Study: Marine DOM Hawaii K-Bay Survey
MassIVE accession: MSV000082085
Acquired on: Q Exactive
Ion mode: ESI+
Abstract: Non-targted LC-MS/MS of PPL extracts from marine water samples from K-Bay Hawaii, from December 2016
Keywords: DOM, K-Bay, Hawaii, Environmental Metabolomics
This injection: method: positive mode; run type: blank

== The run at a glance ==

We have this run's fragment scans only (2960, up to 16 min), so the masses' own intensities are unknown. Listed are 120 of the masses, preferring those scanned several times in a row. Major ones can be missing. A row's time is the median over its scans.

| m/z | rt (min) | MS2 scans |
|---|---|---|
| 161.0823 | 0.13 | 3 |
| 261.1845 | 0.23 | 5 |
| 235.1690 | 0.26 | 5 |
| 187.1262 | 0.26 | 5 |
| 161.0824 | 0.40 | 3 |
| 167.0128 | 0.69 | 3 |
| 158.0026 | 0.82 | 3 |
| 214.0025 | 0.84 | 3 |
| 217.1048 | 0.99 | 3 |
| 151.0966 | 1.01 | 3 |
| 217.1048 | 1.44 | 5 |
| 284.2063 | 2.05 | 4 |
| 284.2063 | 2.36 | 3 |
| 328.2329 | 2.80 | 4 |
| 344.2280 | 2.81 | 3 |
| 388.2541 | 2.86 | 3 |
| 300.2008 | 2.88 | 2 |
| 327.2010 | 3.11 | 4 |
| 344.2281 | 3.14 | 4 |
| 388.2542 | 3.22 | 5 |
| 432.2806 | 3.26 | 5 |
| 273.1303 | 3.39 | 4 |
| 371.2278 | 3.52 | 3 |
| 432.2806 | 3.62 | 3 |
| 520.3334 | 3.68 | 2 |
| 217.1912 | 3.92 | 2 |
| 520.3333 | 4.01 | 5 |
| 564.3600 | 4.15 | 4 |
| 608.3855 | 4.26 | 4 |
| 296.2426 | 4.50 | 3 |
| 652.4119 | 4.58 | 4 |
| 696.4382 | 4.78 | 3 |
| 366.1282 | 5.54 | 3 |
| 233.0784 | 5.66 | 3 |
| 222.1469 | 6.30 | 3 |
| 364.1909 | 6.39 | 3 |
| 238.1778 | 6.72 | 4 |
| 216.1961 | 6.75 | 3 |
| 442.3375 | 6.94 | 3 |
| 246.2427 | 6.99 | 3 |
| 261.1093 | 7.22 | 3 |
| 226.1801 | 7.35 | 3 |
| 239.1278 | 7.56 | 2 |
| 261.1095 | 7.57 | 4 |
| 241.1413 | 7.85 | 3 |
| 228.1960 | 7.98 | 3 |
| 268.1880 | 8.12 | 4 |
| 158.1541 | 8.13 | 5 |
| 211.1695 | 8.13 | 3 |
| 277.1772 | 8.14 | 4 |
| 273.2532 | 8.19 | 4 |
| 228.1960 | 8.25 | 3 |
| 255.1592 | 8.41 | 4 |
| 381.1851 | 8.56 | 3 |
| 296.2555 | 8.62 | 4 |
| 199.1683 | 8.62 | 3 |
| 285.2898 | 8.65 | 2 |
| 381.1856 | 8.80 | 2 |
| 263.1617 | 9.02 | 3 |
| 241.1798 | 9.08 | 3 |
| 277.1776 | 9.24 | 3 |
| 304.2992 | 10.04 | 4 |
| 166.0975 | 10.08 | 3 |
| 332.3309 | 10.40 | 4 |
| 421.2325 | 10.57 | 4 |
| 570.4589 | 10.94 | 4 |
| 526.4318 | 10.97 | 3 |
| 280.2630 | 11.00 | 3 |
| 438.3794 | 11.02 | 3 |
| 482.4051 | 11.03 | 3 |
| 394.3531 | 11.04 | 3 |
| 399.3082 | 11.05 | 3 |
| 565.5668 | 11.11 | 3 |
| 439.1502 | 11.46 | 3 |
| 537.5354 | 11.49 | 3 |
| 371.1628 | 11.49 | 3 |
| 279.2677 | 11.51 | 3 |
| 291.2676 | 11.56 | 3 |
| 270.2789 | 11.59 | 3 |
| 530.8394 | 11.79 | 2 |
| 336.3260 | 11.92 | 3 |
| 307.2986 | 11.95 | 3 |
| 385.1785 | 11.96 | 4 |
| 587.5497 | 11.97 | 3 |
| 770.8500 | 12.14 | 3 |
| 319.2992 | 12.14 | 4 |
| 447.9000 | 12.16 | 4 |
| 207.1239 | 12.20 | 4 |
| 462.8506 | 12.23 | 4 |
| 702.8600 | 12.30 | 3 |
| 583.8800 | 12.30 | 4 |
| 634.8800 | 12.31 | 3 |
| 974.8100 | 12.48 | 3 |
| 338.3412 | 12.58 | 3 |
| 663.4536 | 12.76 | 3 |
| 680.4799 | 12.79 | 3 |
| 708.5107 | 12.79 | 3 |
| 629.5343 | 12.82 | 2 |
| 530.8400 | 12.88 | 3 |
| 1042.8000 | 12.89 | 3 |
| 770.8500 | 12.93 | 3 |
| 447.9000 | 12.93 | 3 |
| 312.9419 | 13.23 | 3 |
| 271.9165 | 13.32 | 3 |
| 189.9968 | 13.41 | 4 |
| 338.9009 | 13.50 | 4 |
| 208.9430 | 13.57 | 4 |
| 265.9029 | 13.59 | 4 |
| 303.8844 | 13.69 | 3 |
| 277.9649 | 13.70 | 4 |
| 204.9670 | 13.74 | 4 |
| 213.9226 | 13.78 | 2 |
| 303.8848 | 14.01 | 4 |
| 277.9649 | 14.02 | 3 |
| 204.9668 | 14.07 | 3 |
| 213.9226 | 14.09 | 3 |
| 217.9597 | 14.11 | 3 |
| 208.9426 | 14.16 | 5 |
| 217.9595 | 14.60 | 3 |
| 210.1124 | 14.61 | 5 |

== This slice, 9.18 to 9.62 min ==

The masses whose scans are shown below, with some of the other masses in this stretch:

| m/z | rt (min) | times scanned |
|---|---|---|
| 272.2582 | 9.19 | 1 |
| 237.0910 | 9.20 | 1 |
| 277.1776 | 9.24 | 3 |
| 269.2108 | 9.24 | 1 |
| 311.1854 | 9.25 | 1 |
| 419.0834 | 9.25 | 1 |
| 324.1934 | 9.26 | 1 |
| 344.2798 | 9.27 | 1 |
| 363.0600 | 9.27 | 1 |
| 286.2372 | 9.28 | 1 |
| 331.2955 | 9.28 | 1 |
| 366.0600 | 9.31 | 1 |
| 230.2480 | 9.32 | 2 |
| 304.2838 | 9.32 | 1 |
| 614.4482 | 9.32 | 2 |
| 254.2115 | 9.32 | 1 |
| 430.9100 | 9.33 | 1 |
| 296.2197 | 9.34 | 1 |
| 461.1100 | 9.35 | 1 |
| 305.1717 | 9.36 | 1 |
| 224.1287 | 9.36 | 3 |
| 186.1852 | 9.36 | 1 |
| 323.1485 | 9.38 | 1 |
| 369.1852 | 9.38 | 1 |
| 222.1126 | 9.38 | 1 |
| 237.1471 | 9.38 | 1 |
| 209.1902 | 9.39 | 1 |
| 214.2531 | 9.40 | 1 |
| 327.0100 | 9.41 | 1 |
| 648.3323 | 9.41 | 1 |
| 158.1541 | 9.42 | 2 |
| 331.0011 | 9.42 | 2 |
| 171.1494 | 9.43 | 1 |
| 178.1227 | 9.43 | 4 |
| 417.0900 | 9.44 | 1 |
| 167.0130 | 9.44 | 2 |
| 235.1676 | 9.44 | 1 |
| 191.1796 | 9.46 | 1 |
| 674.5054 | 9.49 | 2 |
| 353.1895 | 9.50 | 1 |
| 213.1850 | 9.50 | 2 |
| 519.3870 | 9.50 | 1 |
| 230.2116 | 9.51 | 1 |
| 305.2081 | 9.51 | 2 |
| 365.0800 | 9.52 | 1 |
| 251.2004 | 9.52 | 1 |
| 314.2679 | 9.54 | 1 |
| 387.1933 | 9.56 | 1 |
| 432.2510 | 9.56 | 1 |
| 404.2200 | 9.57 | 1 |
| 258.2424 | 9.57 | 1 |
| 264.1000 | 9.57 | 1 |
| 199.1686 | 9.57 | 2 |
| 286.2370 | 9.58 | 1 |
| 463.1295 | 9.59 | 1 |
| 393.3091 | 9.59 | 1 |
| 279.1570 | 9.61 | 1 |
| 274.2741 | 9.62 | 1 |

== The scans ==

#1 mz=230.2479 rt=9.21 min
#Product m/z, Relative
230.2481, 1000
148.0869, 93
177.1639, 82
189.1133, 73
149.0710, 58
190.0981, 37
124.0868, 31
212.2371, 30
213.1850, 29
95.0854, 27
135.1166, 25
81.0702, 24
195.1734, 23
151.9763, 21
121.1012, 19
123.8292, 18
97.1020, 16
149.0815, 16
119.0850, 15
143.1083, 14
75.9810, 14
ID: Ion formula probably C14H32NO+.

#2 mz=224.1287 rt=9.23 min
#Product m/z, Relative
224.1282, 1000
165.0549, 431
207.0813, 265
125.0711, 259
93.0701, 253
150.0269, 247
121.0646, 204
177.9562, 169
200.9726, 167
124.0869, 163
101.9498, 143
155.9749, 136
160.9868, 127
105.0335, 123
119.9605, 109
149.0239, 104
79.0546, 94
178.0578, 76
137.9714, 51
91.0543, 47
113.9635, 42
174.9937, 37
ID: The ion is C12H18NO3+.

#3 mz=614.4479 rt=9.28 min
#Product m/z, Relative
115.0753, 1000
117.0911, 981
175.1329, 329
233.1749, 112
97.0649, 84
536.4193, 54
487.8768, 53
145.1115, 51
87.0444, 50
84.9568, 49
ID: Ion C30H64NO11+, likely [M+NH4]+ of C30H60O11; structure open. Estimated probability 0.94. Likely class: Organooxygen compounds.
Peak assignments: 233.1749 C12H25O4+; 175.1329 C9H19O3+; 117.0911 C6H13O2+; 115.0753 C6H11O2+; 97.0649 C6H9O+; 87.0444 C4H7O2+
Possible structures for C30H60O11 [M+NH4]+ (probability): 14% CC(O)COC(C)COC(C)COC(C)COC(C)COC(C)COC(C)COC(C)COC(C)COCC1CO1 (in silico); 3% CC(CO)OCC(C)OCC(C)OCC(C)OCC(C)OCC(C)OCC(C)OCC(C)OCC(C)OCC1CO1 (in silico); 83% not listed

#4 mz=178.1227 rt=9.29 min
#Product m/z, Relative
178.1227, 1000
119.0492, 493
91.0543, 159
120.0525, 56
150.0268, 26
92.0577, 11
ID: The ion is C11H16NO+. Estimated probability 1.00.
Peak assignments: 178.1227 C11H16NO+ (precursor); 119.0492 C8H7O+ (loss of C3H9N); 91.0543 C7H7+ (loss of C4H9NO)
Possible structures for C11H16NO [M]+ (probability): 51% trimethyl(phenacyl)azanium, C[N+](C)(C)CC(=O)c1ccccc1; 49% not listed

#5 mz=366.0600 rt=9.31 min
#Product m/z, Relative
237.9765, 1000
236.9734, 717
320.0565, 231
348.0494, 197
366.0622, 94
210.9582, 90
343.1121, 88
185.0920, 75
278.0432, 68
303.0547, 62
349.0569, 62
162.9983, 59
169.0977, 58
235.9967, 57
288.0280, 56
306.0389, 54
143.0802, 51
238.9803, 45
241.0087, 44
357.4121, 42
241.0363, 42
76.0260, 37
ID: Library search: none. Ranked ion formulas (unconfirmed): C11H16N3O9S+, score 0.66. If right, neutral C11H15N3O9S, [M+H]+. If C11H16N3O9S+: fragment formulas: 348.0494 C11H14N3O8S+, 320.0565 C10H14N3O7S+, 306.0389 C9H12N3O7S+, 288.0280 C9H10N3O6S+, 278.0432 C8H12N3O6S+, 241.0087 C8H5N2O7+, 237.9765 C4H4N3O7S+, 235.9967 C5H6N3O6S+, 185.0920 C8H13N2O3+, 169.0977 C8H13N2O2+, 162.9983 C3H3N2O6+. Mass differences fit H2O to 348.0494.

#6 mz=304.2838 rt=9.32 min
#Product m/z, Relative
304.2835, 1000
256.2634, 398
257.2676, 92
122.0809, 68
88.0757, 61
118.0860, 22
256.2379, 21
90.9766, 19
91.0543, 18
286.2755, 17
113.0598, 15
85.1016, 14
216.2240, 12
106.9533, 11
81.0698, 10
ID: [M+H]+ of C17H37NO3; a weak lead is N,N-bis(2-hydroxyethyl)tridecan-1-amine oxide, CCCCCCCCCCCCC[N+]([O-])(CCO)CCO or something close to it. Estimated probability 0.67. Likely class: Organonitrogen compounds.
Peak assignments: 304.2835 C17H38NO3+ (precursor); 286.2755 C17H36NO2+ (loss of H2O); 256.2634 C16H34NO+ (loss of CH4O2); 122.0809 C4H12NO3+ (loss of C13H26); 118.0860 C5H12NO2+ (loss of C12H26O); 91.0543 C7H7+; 88.0757 C4H10NO+

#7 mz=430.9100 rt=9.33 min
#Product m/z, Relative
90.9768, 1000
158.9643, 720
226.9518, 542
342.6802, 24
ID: Likely salt cluster ion. Estimated probability 0.80.

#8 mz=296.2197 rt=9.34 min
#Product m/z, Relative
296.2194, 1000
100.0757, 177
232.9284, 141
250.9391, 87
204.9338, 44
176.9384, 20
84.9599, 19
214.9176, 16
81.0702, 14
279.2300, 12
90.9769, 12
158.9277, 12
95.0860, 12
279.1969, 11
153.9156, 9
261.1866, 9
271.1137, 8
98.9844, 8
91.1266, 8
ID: Likely inorganic or metal-containing ion. Estimated probability 0.80.

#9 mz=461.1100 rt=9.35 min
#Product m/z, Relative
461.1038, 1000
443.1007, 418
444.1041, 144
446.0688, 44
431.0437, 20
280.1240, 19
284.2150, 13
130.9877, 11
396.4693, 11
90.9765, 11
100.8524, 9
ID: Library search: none. Ranked ion formulas (unconfirmed): C23H17N4O7+, score 0.11. Mass differences fit H2O to 443.1007.

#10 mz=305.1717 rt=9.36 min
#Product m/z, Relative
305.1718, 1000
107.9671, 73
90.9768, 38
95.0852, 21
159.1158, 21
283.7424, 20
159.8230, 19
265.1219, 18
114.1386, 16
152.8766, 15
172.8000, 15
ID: Ion formula probably C16H26NaO4+. This scan alone may not settle the call.

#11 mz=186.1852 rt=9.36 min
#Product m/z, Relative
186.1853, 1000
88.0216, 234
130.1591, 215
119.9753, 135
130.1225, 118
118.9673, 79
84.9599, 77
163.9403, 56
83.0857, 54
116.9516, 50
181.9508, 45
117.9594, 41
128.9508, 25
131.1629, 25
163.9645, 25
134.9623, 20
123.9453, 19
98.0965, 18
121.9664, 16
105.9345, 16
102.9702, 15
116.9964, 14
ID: Ion formula probably C11H24NO+.

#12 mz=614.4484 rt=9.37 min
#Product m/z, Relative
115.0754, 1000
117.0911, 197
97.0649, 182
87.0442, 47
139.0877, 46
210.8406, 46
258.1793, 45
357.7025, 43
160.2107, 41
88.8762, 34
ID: Ion C30H64NO11+, likely [M+NH4]+ of C30H60O11; structure open. Estimated probability 0.91. Likely class: Organooxygen compounds.
Peak assignments: 117.0911 C6H13O2+; 115.0754 C6H11O2+; 97.0649 C6H9O+; 87.0442 C4H7O2+
Possible structures for C30H60O11 [M+NH4]+ (probability): 14% CC(O)COC(C)COC(C)COC(C)COC(C)COC(C)COC(C)COC(C)COC(C)COCC1CO1 (in silico); 3% CC(CO)OCC(C)OCC(C)OCC(C)OCC(C)OCC(C)OCC(C)OCC(C)OCC(C)OCC1CO1 (in silico); 83% not listed

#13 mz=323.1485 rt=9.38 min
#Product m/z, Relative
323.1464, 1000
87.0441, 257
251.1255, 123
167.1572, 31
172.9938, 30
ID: Ion formula probably C15H24NaO6+. This scan alone may not settle the call. Estimated probability 0.86.
Peak assignments: 323.1464 C15H24NaO6+ (precursor); 251.1255 C12H20NaO4+ (loss of C3H4O2); 87.0441 C4H7O2+

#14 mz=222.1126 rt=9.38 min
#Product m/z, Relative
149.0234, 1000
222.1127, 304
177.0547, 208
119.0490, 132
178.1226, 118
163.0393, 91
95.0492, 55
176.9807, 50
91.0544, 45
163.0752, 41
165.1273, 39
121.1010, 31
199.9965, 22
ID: The ion is C12H16NO3+. Estimated probability 0.99.
Peak assignments: 222.1127 C12H16NO3+ (precursor); 178.1226 C11H16NO+ (loss of CO2); 177.0547 C10H9O3+ (loss of C2H7N); 163.0752 C10H11O2+ (loss of C2H5NO); 163.0393 C9H7O3+ (loss of C3H9N); 149.0234 C8H5O3+ (loss of C4H11N); 119.0490 C8H7O+ (loss of C4H9NO2); 95.0492 C6H7O+ (loss of C6H9NO2); 91.0544 C7H7+ (loss of C5H9NO3)

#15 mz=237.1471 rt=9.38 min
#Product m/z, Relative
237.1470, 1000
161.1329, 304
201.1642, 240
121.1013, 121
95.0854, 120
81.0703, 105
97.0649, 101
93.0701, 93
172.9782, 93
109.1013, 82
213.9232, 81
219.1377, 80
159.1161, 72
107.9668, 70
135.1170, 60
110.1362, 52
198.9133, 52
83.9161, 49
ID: Ion formula probably C12H22NaO3+. The call may need more than this one scan. Estimated probability 0.73.
Peak assignments: 237.1470 C12H22NaO3+ (precursor); 161.1329 C12H17+; 159.1161 C12H15+; 135.1170 C10H15+; 121.1013 C9H13+; 109.1013 C8H13+ (loss of C4H9NaO3); 97.0649 C6H9O+ (loss of C6H13NaO2); 95.0854 C7H11+ (loss of C5H11NaO3); 93.0701 C7H9+; 81.0703 C6H9+ (loss of C6H13NaO3)

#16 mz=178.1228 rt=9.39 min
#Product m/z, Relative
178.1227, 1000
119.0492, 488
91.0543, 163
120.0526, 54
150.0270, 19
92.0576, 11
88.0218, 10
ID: The ion is C11H16NO+. Estimated probability 1.00.
Peak assignments: 178.1227 C11H16NO+ (precursor); 119.0492 C8H7O+ (loss of C3H9N); 91.0543 C7H7+ (loss of C4H9NO)

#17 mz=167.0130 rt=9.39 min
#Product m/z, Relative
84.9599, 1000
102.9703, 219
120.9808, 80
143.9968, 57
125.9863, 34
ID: Likely inorganic or metal-containing ion. Estimated probability 0.80.

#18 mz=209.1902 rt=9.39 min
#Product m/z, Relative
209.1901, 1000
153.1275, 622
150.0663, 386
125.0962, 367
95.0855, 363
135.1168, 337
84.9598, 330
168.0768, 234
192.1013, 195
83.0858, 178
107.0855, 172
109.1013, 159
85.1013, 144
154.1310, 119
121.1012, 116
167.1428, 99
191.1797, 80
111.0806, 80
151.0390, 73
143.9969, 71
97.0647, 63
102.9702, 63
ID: The ion is C14H25O+. Estimated probability 1.00.
Peak assignments: 209.1901 C14H25O+ (precursor); 191.1797 C14H23+ (loss of H2O); 167.1428 C11H19O+ (loss of C3H6); 153.1275 C10H17O+ (loss of C4H8); 135.1168 C10H15+ (loss of C4H10O); 125.0962 C8H13O+ (loss of C6H12); 121.1012 C9H13+ (loss of C5H12O); 111.0806 C7H11O+ (loss of C7H14); 109.1013 C8H13+ (loss of C6H12O); 107.0855 C8H11+ (loss of C6H14O); 97.0647 C6H9O+ (loss of C8H16); 95.0855 C7H11+ (loss of C7H14O); 85.1013 C6H13+ (loss of C8H12O); 83.0858 C6H11+ (loss of C8H14O)
Possible structures for C14H26O2 [M+H-H2O]+ (probability): 24% 2,4,7,9-Tetramethyl-5-decyne-4,7-diol, CC(C)CC(C)(O)C#CC(C)(O)CC(C)C; 76% not listed

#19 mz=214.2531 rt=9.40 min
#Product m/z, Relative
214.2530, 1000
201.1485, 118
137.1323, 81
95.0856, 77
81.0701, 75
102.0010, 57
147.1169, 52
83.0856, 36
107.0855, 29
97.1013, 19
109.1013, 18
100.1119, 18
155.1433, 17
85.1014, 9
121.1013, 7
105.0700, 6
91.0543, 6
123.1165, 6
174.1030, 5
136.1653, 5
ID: Ion formula probably C14H32N+.

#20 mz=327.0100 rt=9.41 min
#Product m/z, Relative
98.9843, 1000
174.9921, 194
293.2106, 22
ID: Ion formula probably C9H19Cl3O4P+. Estimated probability 0.80.
Possible structures for C9H18Cl3O4P [M+H]+ (probability): 38% Tris(2-chloropropyl) phosphate, CC(Cl)COP(=O)(OCC(C)Cl)OCC(C)Cl; 17% Tris(1-chloro-2-propyl)phosphate, CC(CCl)OP(=O)(OC(C)CCl)OC(C)CCl; 6% bis(1-chloropropan-2-yl) 2-chloropropyl phosphate, CC(Cl)COP(=O)(OC(C)CCl)OC(C)CCl; 4% 1-chloropropan-2-yl bis(2-chloropropyl) phosphate, CC(Cl)COP(=O)(OCC(C)Cl)OC(C)CCl; 4% Tris(3-chloropropyl) phosphate, O=P(OCCCCl)(OCCCCl)OCCCCl; 31% not listed

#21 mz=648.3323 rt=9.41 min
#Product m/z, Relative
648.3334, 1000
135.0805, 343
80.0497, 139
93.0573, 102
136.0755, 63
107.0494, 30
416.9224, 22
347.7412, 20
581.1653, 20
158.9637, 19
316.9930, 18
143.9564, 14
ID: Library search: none. No confident formula. Low-mass fragments fit 107.0494 C7H7O+, 80.0497 C5H6N+.

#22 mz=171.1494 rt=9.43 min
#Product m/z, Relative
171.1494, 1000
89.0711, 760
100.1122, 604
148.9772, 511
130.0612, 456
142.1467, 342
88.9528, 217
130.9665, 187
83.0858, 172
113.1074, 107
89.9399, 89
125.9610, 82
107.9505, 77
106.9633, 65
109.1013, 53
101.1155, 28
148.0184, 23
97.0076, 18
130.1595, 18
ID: Ion C9H19N2O+, likely [M+H]+ of C9H18N2O; structure open. Estimated probability 0.93.
Peak assignments: 171.1494 C9H19N2O+ (precursor); 113.1074 C6H13N2+ (loss of C3H6O); 109.1013 C8H13+ (loss of CH6N2O); 100.1122 C6H14N+ (loss of C3H5NO); 89.0711 C3H9N2O+ (loss of C6H10); 83.0858 C6H11+ (loss of C3H8N2O)
Possible structures for C9H18N2O [M+H]+ (probability): 20% 2-amino-N-cyclohexylpropanamide, CC(N)C(=O)NC1CCCCC1; 8% 1-Cyclohexyl-3-ethylurea, CCNC(=O)NC1CCCCC1; 72% not listed

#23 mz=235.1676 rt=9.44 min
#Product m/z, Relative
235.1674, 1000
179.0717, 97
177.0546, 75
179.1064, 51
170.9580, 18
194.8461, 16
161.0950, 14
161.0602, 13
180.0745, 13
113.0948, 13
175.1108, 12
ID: The ion is C13H24NaO2+. Another ion of the same compound would help confirm this.

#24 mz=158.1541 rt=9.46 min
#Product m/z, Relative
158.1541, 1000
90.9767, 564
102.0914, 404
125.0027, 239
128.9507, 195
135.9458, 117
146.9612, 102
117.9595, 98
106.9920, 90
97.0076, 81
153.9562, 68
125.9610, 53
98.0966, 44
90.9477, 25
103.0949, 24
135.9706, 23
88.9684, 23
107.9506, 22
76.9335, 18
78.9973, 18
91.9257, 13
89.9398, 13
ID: Ion C9H20NO+, likely [M+H]+ of C9H19NO; structure open.

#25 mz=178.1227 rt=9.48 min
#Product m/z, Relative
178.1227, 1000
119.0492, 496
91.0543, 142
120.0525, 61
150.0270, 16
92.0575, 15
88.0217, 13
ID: The ion is C11H16NO+. Estimated probability 1.00.
Peak assignments: 178.1227 C11H16NO+ (precursor); 119.0492 C8H7O+ (loss of C3H9N); 91.0543 C7H7+ (loss of C4H9NO)

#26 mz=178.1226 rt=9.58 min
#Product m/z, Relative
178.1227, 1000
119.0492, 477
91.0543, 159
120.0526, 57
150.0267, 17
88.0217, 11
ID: The ion is C11H16NO+. Estimated probability 1.00.
Peak assignments: 178.1227 C11H16NO+ (precursor); 119.0492 C8H7O+ (loss of C3H9N); 91.0543 C7H7+ (loss of C4H9NO)

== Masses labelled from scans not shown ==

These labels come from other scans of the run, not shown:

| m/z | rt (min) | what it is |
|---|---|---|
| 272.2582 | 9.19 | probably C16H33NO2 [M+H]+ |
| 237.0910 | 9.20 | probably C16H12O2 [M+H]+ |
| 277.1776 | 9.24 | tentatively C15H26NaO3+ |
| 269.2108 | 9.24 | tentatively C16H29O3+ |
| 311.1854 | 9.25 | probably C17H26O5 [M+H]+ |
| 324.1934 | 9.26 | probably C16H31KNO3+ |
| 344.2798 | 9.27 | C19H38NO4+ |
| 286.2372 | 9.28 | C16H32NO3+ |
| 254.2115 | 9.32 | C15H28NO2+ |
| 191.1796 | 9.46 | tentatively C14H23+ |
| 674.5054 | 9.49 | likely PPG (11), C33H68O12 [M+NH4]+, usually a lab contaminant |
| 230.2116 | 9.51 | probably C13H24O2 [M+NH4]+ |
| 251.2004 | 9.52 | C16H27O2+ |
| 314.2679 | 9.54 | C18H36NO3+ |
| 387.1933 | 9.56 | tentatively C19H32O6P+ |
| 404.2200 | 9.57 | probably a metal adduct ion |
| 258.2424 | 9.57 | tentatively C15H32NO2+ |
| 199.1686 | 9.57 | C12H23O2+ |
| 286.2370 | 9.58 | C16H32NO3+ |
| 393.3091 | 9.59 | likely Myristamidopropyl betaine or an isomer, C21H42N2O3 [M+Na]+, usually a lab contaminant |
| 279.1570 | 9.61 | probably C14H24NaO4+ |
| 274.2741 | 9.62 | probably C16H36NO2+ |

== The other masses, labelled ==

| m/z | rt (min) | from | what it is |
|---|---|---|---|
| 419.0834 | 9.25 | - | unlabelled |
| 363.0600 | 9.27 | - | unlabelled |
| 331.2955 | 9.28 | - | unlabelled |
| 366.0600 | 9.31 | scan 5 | unlabelled |
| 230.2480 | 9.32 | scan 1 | tentatively C14H32NO+ |
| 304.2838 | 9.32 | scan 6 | tentatively N,N-bis(2-hydroxyethyl)tridecan-1-amine oxide or an isomer, C17H37NO3 [M+H]+, usually a lab contaminant |
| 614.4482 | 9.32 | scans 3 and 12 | probably C30H60O11 [M+NH4]+ |
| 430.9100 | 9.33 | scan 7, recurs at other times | probably a salt cluster ion (perhaps background, or a peak's tail) |
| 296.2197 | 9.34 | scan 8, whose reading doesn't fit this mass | unlabelled |
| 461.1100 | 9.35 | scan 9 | unlabelled |
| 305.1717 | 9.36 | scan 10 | tentatively C16H26NaO4+ |
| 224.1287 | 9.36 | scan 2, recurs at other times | probably C12H18NO3+ (perhaps background, or a peak's tail) |
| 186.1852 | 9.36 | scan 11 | tentatively C11H24NO+ |
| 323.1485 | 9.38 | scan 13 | tentatively C15H24NaO6+ |
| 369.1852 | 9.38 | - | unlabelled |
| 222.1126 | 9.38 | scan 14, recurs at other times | C12H16NO3+ (perhaps background, or a peak's tail) |
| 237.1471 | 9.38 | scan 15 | tentatively C12H22NaO3+ |
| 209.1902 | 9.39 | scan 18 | C14H25O+ |
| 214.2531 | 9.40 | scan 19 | tentatively C14H32N+ |
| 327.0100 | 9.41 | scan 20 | tentatively C9H19Cl3O4P+ |
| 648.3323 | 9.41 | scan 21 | unlabelled |
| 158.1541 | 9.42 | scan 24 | probably C9H19NO [M+H]+ |
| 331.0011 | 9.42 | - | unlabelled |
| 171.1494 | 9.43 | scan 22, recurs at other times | probably C9H18N2O [M+H]+ (perhaps background, or a peak's tail) |
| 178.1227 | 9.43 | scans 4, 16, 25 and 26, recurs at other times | C11H16NO+ (perhaps background, or a peak's tail) |
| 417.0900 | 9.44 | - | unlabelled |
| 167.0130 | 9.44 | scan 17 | probably an inorganic or metal-containing ion |
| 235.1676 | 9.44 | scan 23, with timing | probably [M+Na]+ of the molecule that gives 230.2116 (C13H24O2) |
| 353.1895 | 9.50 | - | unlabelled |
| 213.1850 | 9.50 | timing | probably [M+H]+ of the molecule that gives 230.2116 (C13H24O2) |
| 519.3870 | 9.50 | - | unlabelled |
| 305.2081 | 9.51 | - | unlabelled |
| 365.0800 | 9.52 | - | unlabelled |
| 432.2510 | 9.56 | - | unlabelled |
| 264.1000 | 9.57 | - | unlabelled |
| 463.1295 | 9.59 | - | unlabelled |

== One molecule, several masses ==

- At 9.51 min, 3 masses probably come from one molecule, C13H24O2: 230.2116 [M+NH4]+, 213.1850 [M+H]+ and 235.1676 [M+Na]+.